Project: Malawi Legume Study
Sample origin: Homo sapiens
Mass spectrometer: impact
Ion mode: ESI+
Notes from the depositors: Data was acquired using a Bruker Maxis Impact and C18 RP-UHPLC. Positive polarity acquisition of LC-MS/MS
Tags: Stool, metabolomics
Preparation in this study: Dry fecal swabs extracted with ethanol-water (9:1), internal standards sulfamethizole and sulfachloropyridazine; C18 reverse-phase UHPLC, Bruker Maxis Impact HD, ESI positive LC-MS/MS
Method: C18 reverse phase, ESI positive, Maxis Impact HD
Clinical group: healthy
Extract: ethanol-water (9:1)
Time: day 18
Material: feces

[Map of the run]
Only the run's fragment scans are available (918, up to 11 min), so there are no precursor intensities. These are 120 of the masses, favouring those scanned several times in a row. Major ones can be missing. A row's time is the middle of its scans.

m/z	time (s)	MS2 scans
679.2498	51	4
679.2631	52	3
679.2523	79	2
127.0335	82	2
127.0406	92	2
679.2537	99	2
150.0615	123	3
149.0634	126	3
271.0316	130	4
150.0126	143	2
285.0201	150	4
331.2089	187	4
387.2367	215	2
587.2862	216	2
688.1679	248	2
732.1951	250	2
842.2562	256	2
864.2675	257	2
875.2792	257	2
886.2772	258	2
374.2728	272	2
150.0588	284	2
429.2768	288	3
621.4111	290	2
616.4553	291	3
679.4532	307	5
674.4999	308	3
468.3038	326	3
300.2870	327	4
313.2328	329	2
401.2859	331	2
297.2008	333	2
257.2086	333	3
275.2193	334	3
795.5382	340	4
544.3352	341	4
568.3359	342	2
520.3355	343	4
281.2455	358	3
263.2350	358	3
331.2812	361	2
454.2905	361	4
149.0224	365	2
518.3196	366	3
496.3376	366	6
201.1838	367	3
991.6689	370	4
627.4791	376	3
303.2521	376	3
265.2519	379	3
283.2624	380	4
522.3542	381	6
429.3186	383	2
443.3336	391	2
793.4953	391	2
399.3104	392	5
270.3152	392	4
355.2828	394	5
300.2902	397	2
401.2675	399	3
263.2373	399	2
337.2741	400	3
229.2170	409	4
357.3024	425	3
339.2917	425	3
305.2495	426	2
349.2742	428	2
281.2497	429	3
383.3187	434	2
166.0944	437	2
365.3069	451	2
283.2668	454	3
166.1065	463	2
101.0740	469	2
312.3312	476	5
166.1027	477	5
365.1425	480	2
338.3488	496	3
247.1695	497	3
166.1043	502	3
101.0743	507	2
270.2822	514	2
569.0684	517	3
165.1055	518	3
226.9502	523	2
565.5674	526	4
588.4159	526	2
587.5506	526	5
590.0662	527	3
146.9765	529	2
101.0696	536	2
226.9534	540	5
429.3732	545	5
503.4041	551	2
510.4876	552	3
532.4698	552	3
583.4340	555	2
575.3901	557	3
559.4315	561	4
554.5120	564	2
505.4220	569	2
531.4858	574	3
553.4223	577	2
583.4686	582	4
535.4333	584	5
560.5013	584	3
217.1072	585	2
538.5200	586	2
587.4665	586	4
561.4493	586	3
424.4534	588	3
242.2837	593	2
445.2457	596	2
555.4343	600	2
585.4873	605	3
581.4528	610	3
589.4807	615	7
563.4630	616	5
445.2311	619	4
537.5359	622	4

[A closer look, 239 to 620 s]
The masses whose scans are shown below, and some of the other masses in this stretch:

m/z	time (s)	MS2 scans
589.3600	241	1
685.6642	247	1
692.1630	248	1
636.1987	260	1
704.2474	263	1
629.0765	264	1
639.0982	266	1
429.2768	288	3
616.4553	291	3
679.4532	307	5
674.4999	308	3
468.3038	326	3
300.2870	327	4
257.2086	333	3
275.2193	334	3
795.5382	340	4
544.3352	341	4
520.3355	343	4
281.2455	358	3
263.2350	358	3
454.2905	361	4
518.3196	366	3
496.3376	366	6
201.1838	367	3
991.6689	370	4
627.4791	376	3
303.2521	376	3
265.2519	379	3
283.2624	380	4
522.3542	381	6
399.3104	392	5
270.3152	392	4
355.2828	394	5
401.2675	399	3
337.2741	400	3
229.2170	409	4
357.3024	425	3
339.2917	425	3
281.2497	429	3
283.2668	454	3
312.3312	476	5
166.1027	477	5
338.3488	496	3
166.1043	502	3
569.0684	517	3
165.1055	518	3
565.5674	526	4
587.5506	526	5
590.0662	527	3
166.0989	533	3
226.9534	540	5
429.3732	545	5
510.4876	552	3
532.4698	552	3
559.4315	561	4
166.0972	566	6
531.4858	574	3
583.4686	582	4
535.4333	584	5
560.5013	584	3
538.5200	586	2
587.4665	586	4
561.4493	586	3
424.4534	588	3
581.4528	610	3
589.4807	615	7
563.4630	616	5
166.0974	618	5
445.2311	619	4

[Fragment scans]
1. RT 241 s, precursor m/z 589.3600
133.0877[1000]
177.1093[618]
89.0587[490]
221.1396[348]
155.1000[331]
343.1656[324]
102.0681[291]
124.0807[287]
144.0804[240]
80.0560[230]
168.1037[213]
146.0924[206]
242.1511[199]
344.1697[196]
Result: Fragments with one fitting formula: 89.0587 C4H9O2+. Possible markers: 89.0587 (polyethylene glycol unit). No formula scored well. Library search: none.

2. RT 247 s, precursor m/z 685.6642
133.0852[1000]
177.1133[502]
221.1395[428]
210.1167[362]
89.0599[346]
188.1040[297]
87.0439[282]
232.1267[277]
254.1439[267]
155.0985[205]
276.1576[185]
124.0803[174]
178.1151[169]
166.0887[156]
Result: Fragments with one fitting formula: 89.0599 C4H9O2+, 87.0439 C4H7O2+. Possible markers: 89.0599 (polyethylene glycol unit). No formula scored well. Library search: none.

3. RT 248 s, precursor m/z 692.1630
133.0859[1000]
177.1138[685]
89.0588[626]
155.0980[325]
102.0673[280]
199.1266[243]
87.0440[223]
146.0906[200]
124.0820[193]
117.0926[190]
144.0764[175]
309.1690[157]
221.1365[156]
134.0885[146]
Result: Fragments with one fitting formula: 89.0588 C4H9O2+, 87.0440 C4H7O2+. Possible markers: 89.0588 (polyethylene glycol unit). No formula scored well. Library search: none.

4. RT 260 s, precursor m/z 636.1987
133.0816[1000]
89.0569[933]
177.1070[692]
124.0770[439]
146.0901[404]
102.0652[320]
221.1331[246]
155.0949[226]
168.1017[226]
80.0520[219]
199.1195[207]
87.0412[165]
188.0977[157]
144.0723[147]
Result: Fragments with one fitting formula: 124.0770 C7H10NO+, 102.0652 C3H8N3O+. No formula scored well. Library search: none.

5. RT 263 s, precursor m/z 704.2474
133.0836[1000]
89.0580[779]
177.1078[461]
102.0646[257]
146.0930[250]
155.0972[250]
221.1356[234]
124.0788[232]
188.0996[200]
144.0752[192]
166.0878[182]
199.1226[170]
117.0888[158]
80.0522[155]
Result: No formula scored well. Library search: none.

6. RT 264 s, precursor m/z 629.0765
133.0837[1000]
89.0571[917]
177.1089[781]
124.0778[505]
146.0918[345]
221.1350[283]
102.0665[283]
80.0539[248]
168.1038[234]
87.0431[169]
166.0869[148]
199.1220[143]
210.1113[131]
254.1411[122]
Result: Fragments with one fitting formula: 146.0918 C5H12N3O2+, 87.0431 C4H7O2+. No formula scored well. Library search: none.

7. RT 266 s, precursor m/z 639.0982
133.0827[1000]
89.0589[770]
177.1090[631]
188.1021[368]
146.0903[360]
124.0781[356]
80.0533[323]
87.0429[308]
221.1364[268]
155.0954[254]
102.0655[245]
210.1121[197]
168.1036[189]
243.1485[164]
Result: Fragments with one fitting formula: 102.0655 C3H8N3O+, 89.0589 C4H9O2+, 87.0429 C4H7O2+. Possible markers: 89.0589 (polyethylene glycol unit). No formula scored well. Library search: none.

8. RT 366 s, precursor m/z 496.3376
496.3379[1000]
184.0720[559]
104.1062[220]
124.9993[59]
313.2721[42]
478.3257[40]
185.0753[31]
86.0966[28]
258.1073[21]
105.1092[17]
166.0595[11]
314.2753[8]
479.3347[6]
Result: Fragments are those of a lysophosphatidylcholine. Mass fits LPC 16:0, C24H50NO7P, as [M+H]+.
Annotated peaks: m/z 86.0966 C5H12N+; m/z 104.1062 C5H14NO+; m/z 124.9993 C2H6O4P+; m/z 184.0720 C5H15NO4P+; m/z 313.2721 C19H37O3+; m/z 478.3257 C24H49NO6P+; m/z 496.3379 C24H51NO7P+ (precursor)

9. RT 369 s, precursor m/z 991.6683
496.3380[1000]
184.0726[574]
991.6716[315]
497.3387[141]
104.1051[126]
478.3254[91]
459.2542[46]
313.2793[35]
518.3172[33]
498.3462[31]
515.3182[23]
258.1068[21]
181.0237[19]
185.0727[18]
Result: Appears at about the same time as scan 8, and the two masses fit one molecule, C24H50NO7P, as [M+H]+ there and [2M+H]+ here. The ion is then C48H101N2O14P2+.
Annotated peaks: m/z 184.0726 C5H15NO4P+; m/z 991.6716 C48H101N2O14P2+ (precursor)

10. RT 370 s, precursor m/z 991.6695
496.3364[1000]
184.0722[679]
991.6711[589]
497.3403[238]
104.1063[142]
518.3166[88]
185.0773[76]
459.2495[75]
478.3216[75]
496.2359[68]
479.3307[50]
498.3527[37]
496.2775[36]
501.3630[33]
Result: Comes out with scan 8, and together they fit one molecule, C24H50NO7P, as [M+H]+ there and [2M+H]+ here. So this ion is probably C48H101N2O14P2+.
Annotated peaks: m/z 104.1063 C5H14NO+; m/z 184.0722 C5H15NO4P+; m/z 991.6711 C48H101N2O14P2+ (precursor)

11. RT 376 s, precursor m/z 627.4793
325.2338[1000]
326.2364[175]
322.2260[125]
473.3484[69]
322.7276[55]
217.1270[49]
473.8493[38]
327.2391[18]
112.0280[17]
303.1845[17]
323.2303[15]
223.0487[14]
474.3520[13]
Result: Ion formula C34H68NaO8+; adduct and structure open. (p = 0.99).
Annotated peaks: m/z 325.2338 C17H34NaO4+

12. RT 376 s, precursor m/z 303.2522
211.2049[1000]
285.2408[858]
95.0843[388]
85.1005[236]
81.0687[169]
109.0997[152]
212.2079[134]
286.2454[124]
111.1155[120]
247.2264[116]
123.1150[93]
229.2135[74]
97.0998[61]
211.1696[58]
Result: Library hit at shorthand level: MG 14:0 | C17H34O4 | [M+H]+.
Annotated peaks: m/z 81.0687 C6H9+; m/z 85.1005 C6H13+; m/z 95.0843 C7H11+; m/z 211.2049 C14H27O+; m/z 247.2264 C14H31O3+; m/z 285.2408 C17H33O3+

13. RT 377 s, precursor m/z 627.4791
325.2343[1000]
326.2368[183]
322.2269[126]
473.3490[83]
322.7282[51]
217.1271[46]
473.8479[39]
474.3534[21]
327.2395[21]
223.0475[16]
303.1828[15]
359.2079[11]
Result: Elutes with scan 12, and together they fit one molecule, C17H34O4, as [M+H]+ there and [2M+Na]+ here. So this ion is probably C34H68NaO8+.
Annotated peaks: m/z 325.2343 C17H34NaO4+; m/z 473.3490 C26H49O7+

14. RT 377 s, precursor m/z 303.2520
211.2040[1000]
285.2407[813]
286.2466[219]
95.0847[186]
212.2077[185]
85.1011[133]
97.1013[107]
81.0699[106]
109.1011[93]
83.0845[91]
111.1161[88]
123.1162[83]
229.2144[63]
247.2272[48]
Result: Lipid MG 14:0 (C17H34O4, [M+H]+), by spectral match.
Annotated peaks: m/z 81.0699 C6H9+; m/z 83.0845 C6H11+; m/z 85.1011 C6H13+; m/z 95.0847 C7H11+; m/z 97.1013 C7H13+; m/z 109.1011 C8H13+; m/z 111.1161 C8H15+; m/z 123.1162 C9H15+; m/z 247.2272 C14H31O3+; m/z 285.2407 C17H33O3+

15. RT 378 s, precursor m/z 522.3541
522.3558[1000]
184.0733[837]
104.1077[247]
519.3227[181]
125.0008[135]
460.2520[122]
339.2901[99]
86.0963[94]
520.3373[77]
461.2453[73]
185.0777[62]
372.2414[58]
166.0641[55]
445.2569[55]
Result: Level 3: LPC 18:1 | C26H52NO7P | [M+H]+.
Annotated peaks: m/z 86.0963 C5H12N+; m/z 104.1077 C5H14NO+; m/z 125.0008 C2H6O4P+; m/z 184.0733 C5H15NO4P+; m/z 339.2901 C21H39O3+; m/z 522.3558 C26H53NO7P+ (precursor)

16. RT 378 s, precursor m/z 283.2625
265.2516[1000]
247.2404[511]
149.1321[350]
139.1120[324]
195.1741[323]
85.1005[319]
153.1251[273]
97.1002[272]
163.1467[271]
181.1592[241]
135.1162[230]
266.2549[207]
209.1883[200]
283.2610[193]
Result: Ion formula C18H35O2+; adduct and structure open. (p = 1.00).
Annotated peaks: m/z 85.1005 C6H13+; m/z 97.1002 C7H13+; m/z 135.1162 C10H15+; m/z 139.1120 C9H15O+; m/z 149.1321 C11H17+; m/z 181.1592 C12H21O+; m/z 195.1741 C13H23O+; m/z 247.2404 C18H31+; m/z 265.2516 C18H33O+; m/z 283.2610 C18H35O2+ (precursor)

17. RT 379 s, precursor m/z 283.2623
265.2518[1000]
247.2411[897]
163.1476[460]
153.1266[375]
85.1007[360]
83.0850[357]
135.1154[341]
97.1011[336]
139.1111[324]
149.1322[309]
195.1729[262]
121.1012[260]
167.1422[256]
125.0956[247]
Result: Ion formula C18H35O2+; adduct and structure open. (p = 1.00).
Annotated peaks: m/z 83.0850 C6H11+; m/z 85.1007 C6H13+; m/z 97.1011 C7H13+; m/z 121.1012 C9H13+; m/z 125.0956 C8H13O+; m/z 139.1111 C9H15O+; m/z 149.1322 C11H17+; m/z 153.1266 C10H17O+; m/z 167.1422 C11H19O+; m/z 195.1729 C13H23O+; m/z 247.2411 C18H31+; m/z 265.2518 C18H33O+

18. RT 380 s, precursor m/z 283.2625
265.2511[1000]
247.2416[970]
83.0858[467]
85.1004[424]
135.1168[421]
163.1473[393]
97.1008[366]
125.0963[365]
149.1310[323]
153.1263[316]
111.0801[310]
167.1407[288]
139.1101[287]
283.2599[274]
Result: Ion formula C18H35O2+; adduct and structure open. (p = 1.00).
Annotated peaks: m/z 83.0858 C6H11+; m/z 85.1004 C6H13+; m/z 97.1008 C7H13+; m/z 111.0801 C7H11O+; m/z 125.0963 C8H13O+; m/z 135.1168 C10H15+; m/z 153.1263 C10H17O+; m/z 247.2416 C18H31+; m/z 265.2511 C18H33O+; m/z 283.2599 C18H35O2+ (precursor)

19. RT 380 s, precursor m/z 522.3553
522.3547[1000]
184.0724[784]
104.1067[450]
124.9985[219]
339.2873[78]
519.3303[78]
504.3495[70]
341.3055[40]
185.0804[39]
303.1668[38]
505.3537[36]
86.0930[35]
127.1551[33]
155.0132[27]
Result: Ion formula C26H53NO7P+; adduct and structure open. (p = 1.00).
Annotated peaks: m/z 104.1067 C5H14NO+; m/z 184.0724 C5H15NO4P+; m/z 185.0804 C9H13O4+; m/z 339.2873 C21H39O3+; m/z 341.3055 C21H41O3+; m/z 522.3547 C26H53NO7P+ (precursor)

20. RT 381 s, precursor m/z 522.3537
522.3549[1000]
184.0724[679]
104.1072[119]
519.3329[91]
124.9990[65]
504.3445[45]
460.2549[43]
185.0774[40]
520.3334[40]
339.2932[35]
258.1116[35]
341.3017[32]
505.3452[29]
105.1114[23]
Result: [M+H]+ of LPC 18:1, C26H52NO7P (rule-based lipid annotation).
Annotated peaks: m/z 104.1072 C5H14NO+; m/z 124.9990 C2H6O4P+; m/z 184.0724 C5H15NO4P+; m/z 504.3445 C26H51NO6P+; m/z 522.3549 C26H53NO7P+ (precursor)

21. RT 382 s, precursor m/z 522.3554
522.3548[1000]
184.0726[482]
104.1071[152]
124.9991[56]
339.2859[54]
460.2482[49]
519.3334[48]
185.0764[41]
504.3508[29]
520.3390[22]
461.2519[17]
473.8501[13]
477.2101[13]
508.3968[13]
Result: lysophosphatidylcholine; LPC 18:1; C26H52NO7P; [M+H]+. The chain is known only by its carbons and double bonds.
Annotated peaks: m/z 104.1071 C5H14NO+; m/z 124.9991 C2H6O4P+; m/z 184.0726 C5H15NO4P+; m/z 522.3548 C26H53NO7P+ (precursor)

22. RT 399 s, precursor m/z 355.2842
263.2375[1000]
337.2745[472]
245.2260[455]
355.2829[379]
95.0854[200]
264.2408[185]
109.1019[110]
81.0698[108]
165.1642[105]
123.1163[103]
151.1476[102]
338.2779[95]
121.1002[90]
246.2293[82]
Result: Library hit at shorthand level: MG 18:2 | C21H38O4 | [M+H]+.
Annotated peaks: m/z 81.0698 C6H9+; m/z 95.0854 C7H11+; m/z 109.1019 C8H13+; m/z 121.1002 C9H13+; m/z 123.1163 C9H15+; m/z 151.1476 C11H19+; m/z 165.1642 C12H21+; m/z 245.2260 C18H29+; m/z 263.2375 C18H31O+; m/z 337.2745 C21H37O3+; m/z 355.2829 C21H39O4+ (precursor)

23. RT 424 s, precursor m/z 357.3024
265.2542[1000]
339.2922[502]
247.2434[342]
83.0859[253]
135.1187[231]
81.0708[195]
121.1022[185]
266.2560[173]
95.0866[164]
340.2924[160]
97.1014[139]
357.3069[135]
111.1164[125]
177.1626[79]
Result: C21H40O4, [M+H]+: MG 18:1 or an isomer (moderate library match).
Annotated peaks: m/z 81.0708 C6H9+; m/z 83.0859 C6H11+; m/z 95.0866 C7H11+; m/z 97.1014 C7H13+; m/z 111.1164 C8H15+; m/z 121.1022 C9H13+; m/z 177.1626 C13H21+; m/z 247.2434 C18H31+; m/z 265.2542 C18H33O+; m/z 339.2922 C21H39O3+

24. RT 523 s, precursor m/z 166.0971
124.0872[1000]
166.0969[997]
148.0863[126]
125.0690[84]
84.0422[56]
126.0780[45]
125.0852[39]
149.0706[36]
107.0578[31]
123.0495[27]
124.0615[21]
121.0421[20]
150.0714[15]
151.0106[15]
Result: Likely formula C8H11N3O ([M+H]+, ion C8H12N3O+). (p = 0.97).
Annotated peaks: m/z 124.0872 C6H10N3+; m/z 148.0863 C8H10N3+; m/z 166.0969 C8H12N3O+ (precursor)

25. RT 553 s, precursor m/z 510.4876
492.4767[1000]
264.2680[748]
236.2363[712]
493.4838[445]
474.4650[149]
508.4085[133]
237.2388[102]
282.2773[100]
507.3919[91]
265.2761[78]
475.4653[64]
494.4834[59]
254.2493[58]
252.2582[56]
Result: Lipid: Cer 32:1;O2 (C32H63NO3, [M+H]+). Only the total of carbons and double bonds is known.
Annotated peaks: m/z 236.2363 C16H30N+; m/z 254.2493 C16H32NO+; m/z 264.2680 C18H34N+; m/z 282.2773 C18H36NO+; m/z 474.4650 C32H60NO+; m/z 492.4767 C32H62NO2+

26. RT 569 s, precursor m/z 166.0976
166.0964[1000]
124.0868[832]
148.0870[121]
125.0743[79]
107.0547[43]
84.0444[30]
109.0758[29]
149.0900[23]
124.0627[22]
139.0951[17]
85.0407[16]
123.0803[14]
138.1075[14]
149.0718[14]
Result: Likely formula C8H11N3O ([M+H]+, ion C8H12N3O+). (p = 0.96).
Chance of each structure for C8H11N3O [M+H]+: N-(4,6-dimethylpyrimidin-2-yl)acetamide, CC(=O)Nc1nc(C)cc(C)n1 5%; N-(2,5-dimethylpyrimidin-4-yl)acetamide, CC(=O)Nc1nc(C)ncc1C (in silico) 5%; something else 90%
Annotated peaks: m/z 124.0868 C6H10N3+; m/z 148.0870 C8H10N3+; m/z 166.0964 C8H12N3O+ (precursor)

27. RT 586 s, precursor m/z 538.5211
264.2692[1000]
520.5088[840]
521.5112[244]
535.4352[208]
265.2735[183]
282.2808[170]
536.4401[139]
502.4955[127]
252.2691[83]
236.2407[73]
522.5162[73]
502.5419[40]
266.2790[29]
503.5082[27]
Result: Fragments are those of a ceramide. Mass fits Cer 18:1;O2/16:0, C34H67NO3, as [M+H]+.
Annotated peaks: m/z 252.2691 C17H34N+; m/z 264.2692 C18H34N+; m/z 282.2808 C18H36NO+; m/z 502.4955 C34H64NO+; m/z 520.5088 C34H66NO2+

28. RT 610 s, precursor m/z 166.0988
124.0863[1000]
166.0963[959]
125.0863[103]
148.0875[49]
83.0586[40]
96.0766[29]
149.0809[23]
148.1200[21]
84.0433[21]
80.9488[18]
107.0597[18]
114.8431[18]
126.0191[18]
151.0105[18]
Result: Likely formula C8H11N3O ([M+H]+, ion C8H12N3O+). (p = 0.97).
Chance of each structure for C8H11N3O [M+H]+: N-(4,6-dimethylpyrimidin-2-yl)acetamide, CC(=O)Nc1nc(C)cc(C)n1 5%; N-(2,5-dimethylpyrimidin-4-yl)acetamide, CC(=O)Nc1nc(C)ncc1C (in silico) 5%; something else 90%
Annotated peaks: m/z 124.0863 C6H10N3+; m/z 148.0875 C8H10N3+; m/z 166.0963 C8H12N3O+ (precursor)

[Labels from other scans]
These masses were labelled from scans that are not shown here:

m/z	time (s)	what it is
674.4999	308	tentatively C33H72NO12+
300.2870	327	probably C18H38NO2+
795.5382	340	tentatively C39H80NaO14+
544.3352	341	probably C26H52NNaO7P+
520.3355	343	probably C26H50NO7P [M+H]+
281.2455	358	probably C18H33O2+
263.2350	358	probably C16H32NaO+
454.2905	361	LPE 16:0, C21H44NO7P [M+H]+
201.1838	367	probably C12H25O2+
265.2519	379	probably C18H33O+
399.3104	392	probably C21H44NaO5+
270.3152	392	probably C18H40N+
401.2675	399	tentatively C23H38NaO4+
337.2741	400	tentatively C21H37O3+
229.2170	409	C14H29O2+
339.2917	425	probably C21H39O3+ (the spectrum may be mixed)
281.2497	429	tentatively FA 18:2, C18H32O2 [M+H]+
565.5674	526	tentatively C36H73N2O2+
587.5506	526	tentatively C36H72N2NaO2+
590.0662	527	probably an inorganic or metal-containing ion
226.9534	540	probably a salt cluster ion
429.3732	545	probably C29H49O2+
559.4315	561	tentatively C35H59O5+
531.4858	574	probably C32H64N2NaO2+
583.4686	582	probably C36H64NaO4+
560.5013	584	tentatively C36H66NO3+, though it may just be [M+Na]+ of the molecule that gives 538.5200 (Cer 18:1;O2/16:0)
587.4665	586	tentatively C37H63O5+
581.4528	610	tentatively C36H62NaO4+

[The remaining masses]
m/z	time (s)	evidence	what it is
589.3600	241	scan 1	unassigned
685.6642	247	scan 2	unassigned
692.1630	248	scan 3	unassigned
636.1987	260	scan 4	unassigned
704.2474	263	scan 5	unassigned
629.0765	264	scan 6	unassigned
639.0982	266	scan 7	unassigned
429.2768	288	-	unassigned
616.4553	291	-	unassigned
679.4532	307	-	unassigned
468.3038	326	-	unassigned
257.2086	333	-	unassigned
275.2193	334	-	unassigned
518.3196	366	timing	probably [M+Na]+ of the molecule that gives 496.3376 (LPC 16:0)
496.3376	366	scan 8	LPC 16:0, C24H50NO7P [M+H]+
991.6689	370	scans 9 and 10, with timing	probably [2M+H]+ of the molecule that gives 496.3376 (LPC 16:0)
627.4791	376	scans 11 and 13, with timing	probably [2M+Na]+ of the molecule that gives 303.2521 (putatively MG 14:0)
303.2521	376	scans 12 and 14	putatively MG 14:0, C17H34O4 [M+H]+
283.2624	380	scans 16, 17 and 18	C18H35O2+
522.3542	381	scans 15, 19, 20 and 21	LPC 18:1, C26H52NO7P [M+H]+
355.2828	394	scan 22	putatively MG 18:2, C21H38O4 [M+H]+
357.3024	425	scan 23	tentatively MG 18:1 or an isomer, C21H40O4 [M+H]+
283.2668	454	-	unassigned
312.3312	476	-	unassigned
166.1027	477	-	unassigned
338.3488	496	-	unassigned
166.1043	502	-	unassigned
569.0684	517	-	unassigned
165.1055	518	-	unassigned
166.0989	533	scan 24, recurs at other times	probably C8H11N3O [M+H]+ (perhaps background, or a peak's tail)
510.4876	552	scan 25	Cer 32:1;O2, C32H63NO3 [M+H]+
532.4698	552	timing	probably [M+Na]+ of the molecule that gives 510.4876 (Cer 32:1;O2)
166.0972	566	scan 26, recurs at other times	probably C8H11N3O [M+H]+ (perhaps background, or a peak's tail)
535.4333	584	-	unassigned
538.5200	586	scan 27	Cer 18:1;O2/16:0, C34H67NO3 [M+H]+
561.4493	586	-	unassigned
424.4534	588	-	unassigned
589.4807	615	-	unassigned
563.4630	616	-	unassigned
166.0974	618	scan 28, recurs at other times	probably C8H11N3O [M+H]+ (perhaps background, or a peak's tail)
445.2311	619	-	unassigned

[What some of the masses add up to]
- At 366 s, 3 masses probably come from one molecule, LPC 16:0 (C24H50NO7P): 496.3376 [M+H]+, 518.3196 [M+Na]+ and 991.6689 [2M+H]+.
- At 376 s, 2 masses probably come from one molecule, putatively MG 14:0 (C17H34O4): 303.2521 [M+H]+ and 627.4791 [2M+Na]+.
- At 552 s, 2 masses probably come from one molecule, Cer 32:1;O2 (C32H63NO3): 510.4876 [M+H]+ and 532.4698 [M+Na]+.